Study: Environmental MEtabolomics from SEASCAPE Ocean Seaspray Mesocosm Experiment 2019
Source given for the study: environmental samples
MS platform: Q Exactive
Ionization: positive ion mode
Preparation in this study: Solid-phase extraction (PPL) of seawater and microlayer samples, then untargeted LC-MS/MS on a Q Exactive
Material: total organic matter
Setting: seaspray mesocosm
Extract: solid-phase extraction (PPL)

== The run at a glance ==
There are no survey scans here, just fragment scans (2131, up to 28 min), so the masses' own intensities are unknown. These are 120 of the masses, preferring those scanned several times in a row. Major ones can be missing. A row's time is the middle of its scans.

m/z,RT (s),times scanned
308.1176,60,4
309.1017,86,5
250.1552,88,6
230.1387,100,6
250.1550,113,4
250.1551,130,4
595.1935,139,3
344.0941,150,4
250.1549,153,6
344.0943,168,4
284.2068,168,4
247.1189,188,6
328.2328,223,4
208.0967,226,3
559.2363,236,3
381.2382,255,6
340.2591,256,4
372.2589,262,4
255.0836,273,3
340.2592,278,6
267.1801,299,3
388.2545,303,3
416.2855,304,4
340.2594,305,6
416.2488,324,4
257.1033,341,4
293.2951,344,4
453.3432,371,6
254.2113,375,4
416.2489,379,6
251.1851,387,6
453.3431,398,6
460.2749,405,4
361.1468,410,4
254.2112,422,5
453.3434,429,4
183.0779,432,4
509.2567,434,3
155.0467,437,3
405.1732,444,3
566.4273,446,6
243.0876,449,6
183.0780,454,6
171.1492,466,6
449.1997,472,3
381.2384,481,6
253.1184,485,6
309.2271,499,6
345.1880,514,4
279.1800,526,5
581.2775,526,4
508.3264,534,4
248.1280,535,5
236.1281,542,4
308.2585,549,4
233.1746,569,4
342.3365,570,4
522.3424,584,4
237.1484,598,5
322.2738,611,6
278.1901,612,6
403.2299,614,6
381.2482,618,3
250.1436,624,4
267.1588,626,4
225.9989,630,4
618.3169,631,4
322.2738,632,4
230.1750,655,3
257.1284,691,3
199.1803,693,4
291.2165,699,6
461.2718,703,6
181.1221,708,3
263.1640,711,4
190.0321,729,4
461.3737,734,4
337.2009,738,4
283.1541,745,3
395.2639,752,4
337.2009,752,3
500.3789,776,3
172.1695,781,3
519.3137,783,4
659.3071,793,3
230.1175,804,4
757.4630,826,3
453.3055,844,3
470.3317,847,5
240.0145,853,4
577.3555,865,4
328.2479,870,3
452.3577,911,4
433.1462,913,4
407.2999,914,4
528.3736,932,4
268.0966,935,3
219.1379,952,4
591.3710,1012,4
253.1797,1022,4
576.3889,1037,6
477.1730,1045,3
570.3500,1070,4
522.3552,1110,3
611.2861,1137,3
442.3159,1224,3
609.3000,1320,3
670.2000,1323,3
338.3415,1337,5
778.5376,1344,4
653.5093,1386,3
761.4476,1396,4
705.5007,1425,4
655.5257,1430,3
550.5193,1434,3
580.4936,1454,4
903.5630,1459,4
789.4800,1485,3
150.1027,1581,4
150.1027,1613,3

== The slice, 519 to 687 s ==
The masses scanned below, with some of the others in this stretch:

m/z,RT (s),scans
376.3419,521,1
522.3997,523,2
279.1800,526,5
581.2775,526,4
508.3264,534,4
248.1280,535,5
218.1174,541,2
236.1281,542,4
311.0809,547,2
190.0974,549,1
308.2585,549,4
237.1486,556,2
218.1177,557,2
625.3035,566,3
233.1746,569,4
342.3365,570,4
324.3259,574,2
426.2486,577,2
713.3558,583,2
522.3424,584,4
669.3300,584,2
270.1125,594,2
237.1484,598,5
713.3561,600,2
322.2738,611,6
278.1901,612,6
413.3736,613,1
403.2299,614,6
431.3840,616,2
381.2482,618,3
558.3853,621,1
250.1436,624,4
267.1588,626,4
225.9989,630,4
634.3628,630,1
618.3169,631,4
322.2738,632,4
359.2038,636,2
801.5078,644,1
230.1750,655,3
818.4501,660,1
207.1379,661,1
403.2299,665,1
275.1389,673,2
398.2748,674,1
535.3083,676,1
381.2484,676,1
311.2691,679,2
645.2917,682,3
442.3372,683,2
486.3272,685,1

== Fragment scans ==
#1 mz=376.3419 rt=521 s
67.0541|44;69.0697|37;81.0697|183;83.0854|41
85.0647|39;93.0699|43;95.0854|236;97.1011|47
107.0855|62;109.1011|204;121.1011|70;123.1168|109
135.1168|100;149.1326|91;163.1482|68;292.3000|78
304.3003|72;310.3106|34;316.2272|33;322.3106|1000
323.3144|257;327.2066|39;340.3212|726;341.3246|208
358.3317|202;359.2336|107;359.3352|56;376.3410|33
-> Composition C21H46NO4+; not identified further.
Fragment ions: 67.0541 = C5H7+; 81.0697 = C6H9+; 83.0854 = C6H11+; 93.0699 = C7H9+; 95.0854 = C7H11+; 97.1011 = C7H13+; 107.0855 = C8H11+; 109.1011 = C8H13+; 121.1011 = C9H13+; 123.1168 = C9H15+; 135.1168 = C10H15+; 149.1326 = C11H17+; 163.1482 = C12H19+; 292.3000 = C20H38N+; 304.3003 = C21H38N+; 322.3106 = C21H40NO+ (3 H2O lost); 340.3212 = C21H42NO2+ (2 H2O lost); 358.3317 = C21H44NO3+ (H2O lost); 376.3410 = C21H46NO4+ precursor

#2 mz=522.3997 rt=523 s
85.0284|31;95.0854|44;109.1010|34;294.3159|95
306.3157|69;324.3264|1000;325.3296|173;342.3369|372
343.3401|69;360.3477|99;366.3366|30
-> Likely formula C27H55NO8 ([M+H]+, ion C27H56NO8+).
Fragment ions: 95.0854 = C7H11+; 294.3159 = C20H40N+; 324.3264 = C21H42NO+; 342.3369 = C21H44NO2+; 360.3477 = C21H46NO3+

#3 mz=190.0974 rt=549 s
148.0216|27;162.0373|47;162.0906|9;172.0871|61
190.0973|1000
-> Best ion formula, uncertain: C10H12N3O+.

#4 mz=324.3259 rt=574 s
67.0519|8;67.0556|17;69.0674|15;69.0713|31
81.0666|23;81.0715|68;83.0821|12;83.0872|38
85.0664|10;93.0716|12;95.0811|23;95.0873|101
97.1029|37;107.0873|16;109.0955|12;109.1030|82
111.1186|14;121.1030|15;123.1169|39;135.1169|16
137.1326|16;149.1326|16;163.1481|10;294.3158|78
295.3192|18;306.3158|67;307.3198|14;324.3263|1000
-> Composition C21H42NO+; not identified further. Another ion of the same compound would help confirm this.

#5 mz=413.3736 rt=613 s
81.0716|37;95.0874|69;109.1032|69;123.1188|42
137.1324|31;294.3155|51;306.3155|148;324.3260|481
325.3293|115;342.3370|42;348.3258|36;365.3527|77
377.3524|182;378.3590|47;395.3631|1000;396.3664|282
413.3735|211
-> Likely formula C24H48N2O3 ([M+H]+, ion C24H49N2O3+).
Fragment ions: 294.3155 = C20H40N+; 306.3155 = C21H40N+; 324.3260 = C21H42NO+ (C3H7NO2 lost); 342.3370 = C21H44NO2+ (C3H5NO lost); 365.3527 = C23H45N2O+ (CH4O2 lost); 377.3524 = C24H45N2O+ (2 H2O lost); 395.3631 = C24H47N2O2+ (H2O lost); 413.3735 = C24H49N2O3+ precursor

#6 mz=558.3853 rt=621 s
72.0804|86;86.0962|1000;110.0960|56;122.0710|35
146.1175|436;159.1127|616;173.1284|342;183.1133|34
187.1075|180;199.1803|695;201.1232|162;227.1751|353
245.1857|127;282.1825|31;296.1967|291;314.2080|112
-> Likely formula C27H51N5O7 ([M+H]+, ion C27H52N5O7+).
Fragment ions: 72.0804 = C4H10N+; 86.0962 = C5H12N+; 110.0960 = C7H12N+; 146.1175 = C7H16NO2+; 159.1127 = C7H15N2O2+; 173.1284 = C8H17N2O2+; 187.1075 = C8H15N2O3+; 199.1803 = C11H23N2O+; 201.1232 = C9H17N2O3+; 227.1751 = C12H23N2O2+; 245.1857 = C12H25N2O3+; 296.1967 = C15H26N3O3+; 314.2080 = C15H28N3O4+

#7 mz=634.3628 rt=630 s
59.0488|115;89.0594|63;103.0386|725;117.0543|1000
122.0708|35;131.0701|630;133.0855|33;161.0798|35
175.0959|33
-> Likely formula C27H52O15 ([M+NH4]+, ion C27H56NO15+). Class: Carboxylic acids and derivatives.
Candidates for C27H52O15 [M+NH4]+, with the chance of each: COC(=O)COCCOCCOCCOCCOCCOCCOCCOCCOCCOCCOCCOC(C)=O 17%; COC(=O)CCOCCOCCOCCOCCOCCOCCOCCOCCOCCOCCOCC(=O)OC 14%; CCOC(=O)COCCOCCOCCOCCOCCOCCOCCOCCOCCOCCOCC(=O)OC (in silico) 13%; other 56%
Fragment ions: 59.0488 = C3H7O+; 89.0594 = C4H9O2+; 103.0386 = C4H7O3+; 117.0543 = C5H9O3+; 131.0701 = C6H11O3+

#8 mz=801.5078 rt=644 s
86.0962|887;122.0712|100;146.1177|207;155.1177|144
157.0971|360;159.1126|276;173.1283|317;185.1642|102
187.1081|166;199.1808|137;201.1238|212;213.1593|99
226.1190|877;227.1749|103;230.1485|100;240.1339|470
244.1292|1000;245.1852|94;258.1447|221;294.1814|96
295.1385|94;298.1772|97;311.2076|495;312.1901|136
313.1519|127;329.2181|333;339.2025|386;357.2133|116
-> Composition C37H69N8O11+; not identified further.
Fragment ions: 86.0962 = C5H12N+; 122.0712 = C6H8N3+; 146.1177 = C7H16NO2+; 155.1177 = C8H15N2O+; 157.0971 = C7H13N2O2+; 159.1126 = C7H15N2O2+; 173.1283 = C8H17N2O2+; 185.1642 = C10H21N2O+; 187.1081 = C8H15N2O3+; 199.1808 = C11H23N2O+; 201.1238 = C9H17N2O3+; 213.1593 = C11H21N2O2+; 226.1190 = C10H16N3O3+; 227.1749 = C12H23N2O2+; 240.1339 = C11H18N3O3+; 244.1292 = C10H18N3O4+; 245.1852 = C12H25N2O3+; 258.1447 = C11H20N3O4+; 294.1814 = C15H24N3O3+; 295.1385 = C12H23O8+; 298.1772 = C15H20N7+; 311.2076 = C15H27N4O3+; 312.1901 = C13H24N6O3+•; 313.1519 = C14H17N8O+; 329.2181 = C15H29N4O4+; 339.2025 = C16H27N4O4+; 357.2133 = C16H29N4O5+

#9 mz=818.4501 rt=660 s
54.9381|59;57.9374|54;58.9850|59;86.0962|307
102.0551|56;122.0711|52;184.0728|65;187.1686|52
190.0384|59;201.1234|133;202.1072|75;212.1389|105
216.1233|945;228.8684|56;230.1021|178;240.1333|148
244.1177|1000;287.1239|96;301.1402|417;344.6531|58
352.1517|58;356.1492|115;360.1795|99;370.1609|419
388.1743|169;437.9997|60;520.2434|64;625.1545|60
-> Small ions: 122.0711 C6H8N3+, 102.0551 C4H8NO2+, 86.0962 C5H12N+.

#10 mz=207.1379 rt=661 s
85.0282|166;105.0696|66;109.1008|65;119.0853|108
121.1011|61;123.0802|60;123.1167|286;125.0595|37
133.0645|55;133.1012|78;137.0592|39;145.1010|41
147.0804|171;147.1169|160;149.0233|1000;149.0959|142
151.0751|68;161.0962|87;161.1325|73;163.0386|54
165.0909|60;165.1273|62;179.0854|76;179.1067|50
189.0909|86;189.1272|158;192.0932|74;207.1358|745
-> Precursor loses H2O to 189.1272, C2H4O2 to 147.1169. Small ions: 165.1273 C11H17O+, 165.0909 C10H13O2+, 161.1325 C12H17+, 149.0959 C10H13O+, 147.1169 C11H15+, 133.1012 C10H13+, 123.1167 C9H15+, 123.0802 C8H11O+, 121.1011 C9H13+, 119.0853 C9H11+, 109.1008 C8H13+, 105.0696 C8H9+, 85.0282 C4H5O2+.

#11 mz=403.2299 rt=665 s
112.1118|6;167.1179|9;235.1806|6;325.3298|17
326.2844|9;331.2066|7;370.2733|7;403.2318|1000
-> Best ion formula, uncertain: C24H35O3S+. This scan alone may not settle the call.

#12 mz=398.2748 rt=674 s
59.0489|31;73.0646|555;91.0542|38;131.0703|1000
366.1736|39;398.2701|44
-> Likely formula C18H36O8 ([M+NH4]+, ion C18H40NO8+).
Fragment ions: 73.0646 = C4H9O+; 131.0703 = C6H11O3+; 398.2701 = C18H40NO8+ precursor

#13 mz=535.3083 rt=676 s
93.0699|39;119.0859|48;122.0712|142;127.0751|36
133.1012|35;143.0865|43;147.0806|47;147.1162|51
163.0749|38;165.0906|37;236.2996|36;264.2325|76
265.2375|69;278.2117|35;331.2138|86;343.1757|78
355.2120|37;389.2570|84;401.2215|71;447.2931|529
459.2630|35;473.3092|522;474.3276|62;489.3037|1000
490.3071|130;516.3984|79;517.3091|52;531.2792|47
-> Likely formula C24H48O11 ([M+Na]+, ion C24H48NaO11+). Another ion of the same compound would help confirm this.
Fragment ions: 119.0859 = C9H11+; 147.0806 = C10H11O+; 147.1162 = C11H15+; 447.2931 = C21H44NaO8+ (C3H4O3 lost); 473.3092 = C23H46NaO8+ (CH2O3 lost); 489.3037 = C23H46NaO9+ (CH2O2 lost)

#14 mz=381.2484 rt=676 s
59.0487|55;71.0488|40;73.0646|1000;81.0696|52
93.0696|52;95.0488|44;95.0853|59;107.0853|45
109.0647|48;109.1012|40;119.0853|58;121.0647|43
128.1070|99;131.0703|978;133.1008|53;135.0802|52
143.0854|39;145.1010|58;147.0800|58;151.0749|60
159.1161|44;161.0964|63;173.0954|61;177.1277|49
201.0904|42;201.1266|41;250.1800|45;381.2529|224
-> Elutes with scan 12, and together they fit one molecule, C18H36O8, as [M+NH4]+ there and [M+H]+ here. The ion is then C18H37O8+.
Candidates for C18H36O8 [M+H]+, with the chance of each: CC(O)COC(C)COC(C)COC(C)COC(C)COC(C)C(=O)O (in silico) 11%; CC(O)COC(C)COC(C)COC(C)C(=O)OC(C)COC(C)CO 3%; other 86%
Fragment ions: 59.0487 = C3H7O+; 71.0488 = C4H7O+; 73.0646 = C4H9O+; 81.0696 = C6H9+; 93.0696 = C7H9+; 95.0488 = C6H7O+; 95.0853 = C7H11+; 107.0853 = C8H11+; 109.0647 = C7H9O+; 119.0853 = C9H11+; 121.0647 = C8H9O+; 131.0703 = C6H11O3+; 133.1008 = C10H13+; 135.0802 = C9H11O+; 145.1010 = C11H13+; 147.0800 = C10H11O+; 151.0749 = C9H11O2+; 159.1161 = C12H15+; 161.0964 = C11H13O+; 173.0954 = C12H13O+; 177.1277 = C12H17O+; 201.0904 = C13H13O2+; 201.1266 = C14H17O+

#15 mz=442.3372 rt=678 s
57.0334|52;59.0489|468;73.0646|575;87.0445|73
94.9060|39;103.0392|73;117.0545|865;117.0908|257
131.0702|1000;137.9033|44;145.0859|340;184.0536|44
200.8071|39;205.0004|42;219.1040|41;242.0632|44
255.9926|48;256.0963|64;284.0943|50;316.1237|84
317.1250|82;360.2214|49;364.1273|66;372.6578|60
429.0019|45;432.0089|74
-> Likely PPG (7), CC(O)COC(C)COC(C)COC(C)COC(C)COC(C)COC(C)CO (C21H44O8, [M+NH4]+). This scan alone may not settle the call.
Candidates for C21H44O8 [M+NH4]+, with the chance of each: PPG (7), CC(O)COC(C)COC(C)COC(C)COC(C)COC(C)COC(C)CO 75%; other 25%
Fragment ions: 57.0334 = C3H5O+; 59.0489 = C3H7O+; 73.0646 = C4H9O+; 87.0445 = C4H7O2+; 103.0392 = C4H7O3+; 117.0545 = C5H9O3+; 117.0908 = C6H13O2+; 131.0702 = C6H11O3+; 145.0859 = C7H13O3+

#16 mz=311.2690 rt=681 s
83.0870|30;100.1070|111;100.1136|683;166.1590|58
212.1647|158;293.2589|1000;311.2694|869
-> [M+H]+ of C18H34N2O2; best candidate, uncertain: 1,8-diazacycloicosane-9,20-dione, O=C1CCCCCCCCCCC(=O)NCCCCCCN1. This scan alone may not settle the call.
Candidates for C18H34N2O2 [M+H]+, with the chance of each: 1,8-diazacycloicosane-9,20-dione, O=C1CCCCCCCCCCC(=O)NCCCCCCN1 51%; other 49%
Fragment ions: 166.1590 = C11H20N+; 212.1647 = C12H22NO2+ (C6H13N lost); 293.2589 = C18H33N2O+ (H2O lost); 311.2694 = C18H35N2O2+ precursor

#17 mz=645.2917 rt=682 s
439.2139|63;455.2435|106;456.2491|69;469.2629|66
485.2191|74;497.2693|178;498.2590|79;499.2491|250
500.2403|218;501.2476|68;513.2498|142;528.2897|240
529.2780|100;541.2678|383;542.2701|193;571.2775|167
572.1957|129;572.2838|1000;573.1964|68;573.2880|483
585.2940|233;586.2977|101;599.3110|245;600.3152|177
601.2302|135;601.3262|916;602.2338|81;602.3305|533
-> Composition C35H41N4O8+; not identified further. This scan alone may not settle the call.

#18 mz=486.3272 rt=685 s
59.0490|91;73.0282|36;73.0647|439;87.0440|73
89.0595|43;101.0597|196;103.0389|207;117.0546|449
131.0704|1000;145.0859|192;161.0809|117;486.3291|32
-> Best ion formula, uncertain: C22H48NO10+. This spectrum alone may not be enough to confirm it.
Fragment ions: 59.0490 = C3H7O+; 73.0647 = C4H9O+; 87.0440 = C4H7O2+; 89.0595 = C4H9O2+; 101.0597 = C5H9O2+; 103.0389 = C4H7O3+; 117.0546 = C5H9O3+; 131.0704 = C6H11O3+; 145.0859 = C7H13O3+; 161.0809 = C7H13O4+; 486.3291 = C22H48NO10+ precursor

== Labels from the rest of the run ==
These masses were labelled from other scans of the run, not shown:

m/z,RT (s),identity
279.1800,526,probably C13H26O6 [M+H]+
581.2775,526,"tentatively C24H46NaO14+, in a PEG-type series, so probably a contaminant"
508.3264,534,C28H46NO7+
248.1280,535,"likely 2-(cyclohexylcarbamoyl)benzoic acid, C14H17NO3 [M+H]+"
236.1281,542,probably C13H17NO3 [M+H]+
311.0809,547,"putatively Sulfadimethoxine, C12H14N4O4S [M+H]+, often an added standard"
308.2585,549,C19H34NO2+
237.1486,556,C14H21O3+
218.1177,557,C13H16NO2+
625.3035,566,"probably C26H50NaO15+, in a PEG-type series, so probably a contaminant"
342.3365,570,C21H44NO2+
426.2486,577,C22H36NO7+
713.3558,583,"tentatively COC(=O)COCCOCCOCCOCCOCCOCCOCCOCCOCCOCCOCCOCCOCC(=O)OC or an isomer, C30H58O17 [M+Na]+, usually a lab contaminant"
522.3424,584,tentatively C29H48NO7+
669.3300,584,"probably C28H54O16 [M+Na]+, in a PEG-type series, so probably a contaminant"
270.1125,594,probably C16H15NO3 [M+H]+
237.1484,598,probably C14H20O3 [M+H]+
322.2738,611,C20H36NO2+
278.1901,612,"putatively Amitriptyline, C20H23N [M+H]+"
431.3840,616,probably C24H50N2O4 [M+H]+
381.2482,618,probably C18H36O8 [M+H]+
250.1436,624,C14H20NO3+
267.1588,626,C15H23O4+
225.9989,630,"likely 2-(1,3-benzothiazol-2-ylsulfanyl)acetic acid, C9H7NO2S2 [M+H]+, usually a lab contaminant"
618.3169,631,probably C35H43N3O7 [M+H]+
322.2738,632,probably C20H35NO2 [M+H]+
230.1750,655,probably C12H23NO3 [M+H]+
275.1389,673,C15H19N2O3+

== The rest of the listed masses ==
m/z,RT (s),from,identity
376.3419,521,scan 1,C21H46NO4+
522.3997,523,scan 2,probably C27H55NO8 [M+H]+
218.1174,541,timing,probably [M+H-H2O]+ of the molecule that gives 236.1281 (C13H17NO3)
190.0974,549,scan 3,tentatively C10H12N3O+
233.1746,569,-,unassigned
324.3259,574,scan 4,probably C21H42NO+
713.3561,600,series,"likely a PEG-type polymer or detergent, one of a series with steps of C2H4O"
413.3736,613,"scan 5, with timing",probably [M+H-H2O]+ of the molecule that gives 431.3840 (C24H50N2O4)
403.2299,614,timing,probably [M+Na]+ of the molecule that gives 381.2482 (C18H36O8)
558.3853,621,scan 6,probably C27H51N5O7 [M+H]+
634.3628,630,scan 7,probably C27H52O15 [M+NH4]+
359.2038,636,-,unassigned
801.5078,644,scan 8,C37H69N8O11+
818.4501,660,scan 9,unassigned
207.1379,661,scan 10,unassigned
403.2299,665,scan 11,tentatively C24H35O3S+
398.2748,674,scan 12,probably C18H36O8 [M+NH4]+
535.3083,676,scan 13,probably C24H48O11 [M+Na]+
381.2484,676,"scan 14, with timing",probably [M+H]+ of the molecule that gives 398.2748 (C18H36O8)
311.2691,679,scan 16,"tentatively 1,8-diazacycloicosane-9,20-dione, C18H34N2O2 [M+H]+, usually a lab contaminant"
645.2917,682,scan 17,probably C35H41N4O8+
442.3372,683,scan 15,"likely PPG (7), C21H44O8 [M+NH4]+, usually a lab contaminant"
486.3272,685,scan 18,tentatively C22H48NO10+

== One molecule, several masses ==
- At 542 s, 2 masses probably come from one molecule, C13H17NO3: 236.1281 [M+H]+ and 218.1174 [M+H-H2O]+.
- At 616 s, 2 masses probably come from one molecule, C24H50N2O4: 431.3840 [M+H]+ and 413.3736 [M+H-H2O]+.
- At 618 s, 2 masses probably come from one molecule, C18H36O8: 381.2482 [M+H]+ and 403.2299 [M+Na]+.
- At 674 s, 2 masses probably come from one molecule, C18H36O8: 398.2748 [M+NH4]+ and 381.2484 [M+H]+.